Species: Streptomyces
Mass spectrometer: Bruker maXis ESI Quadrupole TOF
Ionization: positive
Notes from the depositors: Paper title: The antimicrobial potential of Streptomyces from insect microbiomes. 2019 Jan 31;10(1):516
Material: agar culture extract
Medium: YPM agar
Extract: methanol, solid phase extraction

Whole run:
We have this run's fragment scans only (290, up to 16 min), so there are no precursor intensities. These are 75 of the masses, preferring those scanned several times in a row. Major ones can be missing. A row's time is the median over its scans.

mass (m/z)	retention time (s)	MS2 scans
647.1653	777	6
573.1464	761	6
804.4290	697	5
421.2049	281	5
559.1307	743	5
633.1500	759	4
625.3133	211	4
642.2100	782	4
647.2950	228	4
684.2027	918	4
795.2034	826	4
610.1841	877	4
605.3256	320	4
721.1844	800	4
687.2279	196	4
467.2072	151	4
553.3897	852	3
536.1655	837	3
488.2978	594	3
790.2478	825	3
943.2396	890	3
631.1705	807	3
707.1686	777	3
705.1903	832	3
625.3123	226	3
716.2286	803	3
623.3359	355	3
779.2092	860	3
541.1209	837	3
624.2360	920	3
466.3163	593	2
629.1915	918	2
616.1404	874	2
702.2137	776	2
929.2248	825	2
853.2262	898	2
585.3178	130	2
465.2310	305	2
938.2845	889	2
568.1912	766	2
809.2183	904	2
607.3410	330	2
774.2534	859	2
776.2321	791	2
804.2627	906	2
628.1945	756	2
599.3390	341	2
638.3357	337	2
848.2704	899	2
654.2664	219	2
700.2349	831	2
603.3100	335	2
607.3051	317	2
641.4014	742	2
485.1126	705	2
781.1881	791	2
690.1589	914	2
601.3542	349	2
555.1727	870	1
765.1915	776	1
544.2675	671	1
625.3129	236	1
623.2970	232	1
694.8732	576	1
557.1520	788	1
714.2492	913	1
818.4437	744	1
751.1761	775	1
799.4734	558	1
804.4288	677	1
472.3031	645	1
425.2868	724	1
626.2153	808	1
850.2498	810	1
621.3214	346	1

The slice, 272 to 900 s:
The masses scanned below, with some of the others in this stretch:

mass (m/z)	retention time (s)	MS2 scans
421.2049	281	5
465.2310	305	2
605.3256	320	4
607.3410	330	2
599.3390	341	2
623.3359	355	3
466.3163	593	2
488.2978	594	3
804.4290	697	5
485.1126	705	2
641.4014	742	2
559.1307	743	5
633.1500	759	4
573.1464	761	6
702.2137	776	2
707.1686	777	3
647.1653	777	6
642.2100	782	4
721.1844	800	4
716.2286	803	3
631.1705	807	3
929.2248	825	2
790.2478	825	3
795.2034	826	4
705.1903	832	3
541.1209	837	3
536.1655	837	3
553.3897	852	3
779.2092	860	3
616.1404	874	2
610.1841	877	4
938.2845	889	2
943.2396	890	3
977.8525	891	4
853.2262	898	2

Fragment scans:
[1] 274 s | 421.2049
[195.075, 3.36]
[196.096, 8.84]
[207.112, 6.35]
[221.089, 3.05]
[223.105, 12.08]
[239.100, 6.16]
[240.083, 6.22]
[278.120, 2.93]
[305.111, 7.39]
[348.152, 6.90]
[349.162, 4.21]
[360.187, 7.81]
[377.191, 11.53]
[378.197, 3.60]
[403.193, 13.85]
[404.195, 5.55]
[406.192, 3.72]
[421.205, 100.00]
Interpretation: Tentative formulas, best first: C18H30N4NaO6+ 0.12. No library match.

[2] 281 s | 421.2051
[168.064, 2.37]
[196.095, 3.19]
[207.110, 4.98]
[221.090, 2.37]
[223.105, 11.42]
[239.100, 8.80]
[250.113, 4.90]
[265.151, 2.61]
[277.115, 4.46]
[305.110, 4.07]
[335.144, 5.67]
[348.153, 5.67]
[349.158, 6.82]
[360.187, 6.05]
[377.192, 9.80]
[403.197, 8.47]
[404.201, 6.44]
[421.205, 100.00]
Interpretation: Precursor loses H2O to 403.197. Tentative formulas, best first: C18H30N4NaO6+ 0.15. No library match.

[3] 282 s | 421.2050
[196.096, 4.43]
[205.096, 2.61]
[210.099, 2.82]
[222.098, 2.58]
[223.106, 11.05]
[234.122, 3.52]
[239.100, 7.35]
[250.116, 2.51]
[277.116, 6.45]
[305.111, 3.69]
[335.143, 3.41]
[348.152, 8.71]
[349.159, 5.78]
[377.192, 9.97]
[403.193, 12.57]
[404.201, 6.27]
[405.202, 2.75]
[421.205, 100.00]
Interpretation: Tentative formulas, best first: C18H30N4NaO6+ 0.14. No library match.

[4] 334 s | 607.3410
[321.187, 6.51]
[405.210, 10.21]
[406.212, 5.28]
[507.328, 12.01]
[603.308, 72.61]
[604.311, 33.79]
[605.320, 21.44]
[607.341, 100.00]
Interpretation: Tentative composition C27H48N6NaO8+. A better scan would help confirm this.

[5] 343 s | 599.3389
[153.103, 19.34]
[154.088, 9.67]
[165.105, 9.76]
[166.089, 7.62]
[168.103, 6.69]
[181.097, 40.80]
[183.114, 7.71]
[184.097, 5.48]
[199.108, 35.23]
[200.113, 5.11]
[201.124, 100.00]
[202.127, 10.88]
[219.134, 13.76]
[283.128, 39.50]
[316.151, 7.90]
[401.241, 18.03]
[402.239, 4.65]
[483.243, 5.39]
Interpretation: Ion C27H47N6O9+, likely [M+H]+ of C27H46N6O9; structure open. Class: Macrolactams.
Possible structures for C27H46N6O9 [M+H]+ (probability):
- 0.15 O=C1CCC(=O)N(O)CCCCCNC(=O)CCC(=O)N(O)CCCCCNC(=O)CCC(=O)N(O)CCCC=CN1 (in silico)
- 0.85 other
Fragment ions:
- m/z 483.243 C22H35N4O8+
- m/z 316.151 C13H22N3O6+
- m/z 201.124 C9H17N2O3+
- m/z 199.108 C9H15N2O3+
- m/z 184.097 C9H14NO3+
- m/z 183.114 C9H15N2O2+
- m/z 181.097 C9H13N2O2+
- m/z 168.103 C9H14NO2+
- m/z 154.088 C8H12NO2+
- m/z 153.103 C8H13N2O+

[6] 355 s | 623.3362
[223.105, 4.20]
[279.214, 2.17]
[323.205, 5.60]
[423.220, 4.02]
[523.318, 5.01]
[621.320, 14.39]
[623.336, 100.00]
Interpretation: Ion C27H48N6NaO9+, likely [M+Na]+ of C27H48N6O9; structure open. Class: Macrolactams.

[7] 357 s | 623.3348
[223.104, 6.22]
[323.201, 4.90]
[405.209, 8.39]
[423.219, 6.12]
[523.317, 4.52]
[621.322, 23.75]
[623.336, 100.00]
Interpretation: Ion C27H48N6NaO9+, likely [M+Na]+ of C27H48N6O9; structure open. Class: Macrolactams.

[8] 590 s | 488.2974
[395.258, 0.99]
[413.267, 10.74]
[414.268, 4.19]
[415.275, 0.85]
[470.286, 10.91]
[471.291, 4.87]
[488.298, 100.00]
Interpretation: [M+Na]+ of C26H43NO6; probably glycocholic acid, CC(CCC(=O)NCC(=O)O)C1CCC2C3C(O)CC4CC(O)CCC4(C)C3CC(O)C12C or a near isomer. Class: Steroids and steroid derivatives.
Possible structures for C26H43NO6 [M+Na]+ (probability):
- 0.39 glycocholic acid, CC(CCC(=O)NCC(=O)O)C1CCC2C3C(O)CC4CC(O)CCC4(C)C3CC(O)C12C
- 0.11 CC(CCC(=O)NCC(=O)O)C1CCC2C3CC(O)C4CC(O)CCC4(C)C3CC(O)C12C
- 0.05 CC(CCC(=O)NCC(=O)O)C1CCC2C3(O)CCC4CC(O)CCC4(C)C3CC(O)C12C
- 0.45 other
Fragment ions:
- m/z 488.298 precursor
- m/z 470.286 C26H41NNaO5+ (H2O lost)
- m/z 413.267 C24H38NaO4+ (C2H5NO2 lost)

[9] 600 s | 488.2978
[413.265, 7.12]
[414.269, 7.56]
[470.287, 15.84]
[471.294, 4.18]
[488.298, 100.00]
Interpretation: [M+Na]+ of C26H43NO6; probably glycocholic acid, CC(CCC(=O)NCC(=O)O)C1CCC2C3C(O)CC4CC(O)CCC4(C)C3CC(O)C12C or a near isomer. Class: Steroids and steroid derivatives.
Possible structures for C26H43NO6 [M+Na]+ (probability):
- 0.39 glycocholic acid, CC(CCC(=O)NCC(=O)O)C1CCC2C3C(O)CC4CC(O)CCC4(C)C3CC(O)C12C
- 0.11 CC(CCC(=O)NCC(=O)O)C1CCC2C3CC(O)C4CC(O)CCC4(C)C3CC(O)C12C
- 0.05 CC(CCC(=O)NCC(=O)O)C1CCC2C3(O)CCC4CC(O)CCC4(C)C3CC(O)C12C
- 0.45 other
Fragment ions:
- m/z 488.298 precursor
- m/z 470.287 C26H41NNaO5+ (H2O lost)
- m/z 414.269 C25H36NO4+
- m/z 413.265 C24H38NaO4+ (C2H5NO2 lost)

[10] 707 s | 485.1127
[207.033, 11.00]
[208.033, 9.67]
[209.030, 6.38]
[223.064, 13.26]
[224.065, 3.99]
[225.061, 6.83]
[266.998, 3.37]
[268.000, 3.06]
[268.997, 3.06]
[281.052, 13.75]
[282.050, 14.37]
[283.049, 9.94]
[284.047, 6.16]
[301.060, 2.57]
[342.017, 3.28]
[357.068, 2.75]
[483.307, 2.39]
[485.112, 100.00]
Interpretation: Reads as siloxane background ion.

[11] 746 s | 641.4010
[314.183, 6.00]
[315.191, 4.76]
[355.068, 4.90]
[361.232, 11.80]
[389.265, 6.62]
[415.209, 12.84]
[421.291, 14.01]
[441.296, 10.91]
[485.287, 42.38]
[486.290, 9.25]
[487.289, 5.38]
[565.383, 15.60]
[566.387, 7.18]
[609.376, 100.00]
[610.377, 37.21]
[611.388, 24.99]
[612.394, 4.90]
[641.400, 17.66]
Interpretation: Precursor loses CH4O to 609.376. Tentative formulas, best first: C33H57N2O10+ 0.09. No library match.

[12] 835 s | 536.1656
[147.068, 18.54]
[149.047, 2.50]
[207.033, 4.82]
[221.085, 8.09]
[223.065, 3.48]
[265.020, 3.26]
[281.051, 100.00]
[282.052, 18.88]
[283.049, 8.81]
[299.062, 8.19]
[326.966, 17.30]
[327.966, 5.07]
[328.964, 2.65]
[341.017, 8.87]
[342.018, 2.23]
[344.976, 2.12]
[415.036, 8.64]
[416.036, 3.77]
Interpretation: Reads as siloxane background ion.

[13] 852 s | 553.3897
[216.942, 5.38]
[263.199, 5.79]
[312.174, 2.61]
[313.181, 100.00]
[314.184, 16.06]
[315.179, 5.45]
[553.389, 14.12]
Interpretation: Ion C30H58NaO5S+, likely [M+Na]+ of C30H58O5S; structure open.
Possible structures for C30H58O5S [M+Na]+ (probability):
- 0.37 Didodecyl 3,3'-sulphinylbispropionate, CCCCCCCCCCCCOC(=O)CC[S+]([O-])CCC(=O)OCCCCCCCCCCCC
- 0.63 other

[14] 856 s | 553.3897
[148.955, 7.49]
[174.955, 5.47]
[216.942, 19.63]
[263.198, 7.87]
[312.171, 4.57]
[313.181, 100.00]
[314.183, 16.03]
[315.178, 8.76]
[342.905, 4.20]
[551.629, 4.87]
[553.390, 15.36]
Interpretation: Tentative composition C30H58NaO5S+.
Possible structures for C30H58O5S [M+Na]+ (probability):
- 0.37 Didodecyl 3,3'-sulphinylbispropionate, CCCCCCCCCCCCOC(=O)CC[S+]([O-])CCC(=O)OCCCCCCCCCCCC
- 0.63 other

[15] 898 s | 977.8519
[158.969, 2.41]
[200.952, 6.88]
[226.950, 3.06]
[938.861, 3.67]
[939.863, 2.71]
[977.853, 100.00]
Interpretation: Reads as siloxane background ion. A better scan would help confirm this.

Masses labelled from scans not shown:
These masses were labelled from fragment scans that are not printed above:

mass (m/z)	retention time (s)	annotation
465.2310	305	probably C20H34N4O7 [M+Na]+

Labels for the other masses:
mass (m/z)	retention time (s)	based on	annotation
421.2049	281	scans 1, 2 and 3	unknown
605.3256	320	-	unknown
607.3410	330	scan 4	tentatively C27H48N6NaO8+
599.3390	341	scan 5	probably C27H46N6O9 [M+H]+
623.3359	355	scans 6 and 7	probably C27H48N6O9 [M+Na]+
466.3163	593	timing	probably [M+H]+ of the molecule that gives 488.2978 (likely glycocholic acid or an isomer)
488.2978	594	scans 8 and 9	likely glycocholic acid or an isomer, C26H43NO6 [M+Na]+
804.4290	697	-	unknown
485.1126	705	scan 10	probably a siloxane background ion
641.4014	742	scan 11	unknown
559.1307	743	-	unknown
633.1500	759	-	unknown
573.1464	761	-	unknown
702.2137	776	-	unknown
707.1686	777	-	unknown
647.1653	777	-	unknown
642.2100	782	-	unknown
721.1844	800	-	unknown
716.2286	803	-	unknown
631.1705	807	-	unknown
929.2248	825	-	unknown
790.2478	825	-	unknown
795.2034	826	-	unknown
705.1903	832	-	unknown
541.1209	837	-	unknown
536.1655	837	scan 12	probably a siloxane background ion
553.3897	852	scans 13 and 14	probably C30H58O5S [M+Na]+
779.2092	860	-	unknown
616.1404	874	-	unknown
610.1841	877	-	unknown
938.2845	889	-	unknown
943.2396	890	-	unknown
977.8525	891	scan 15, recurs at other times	probably a siloxane background ion (perhaps background, or a peak's tail)
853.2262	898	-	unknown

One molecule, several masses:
- At 594 s, 2 masses probably come from one molecule, likely glycocholic acid or an isomer (C26H43NO6): 488.2978 [M+Na]+ and 466.3163 [M+H]+.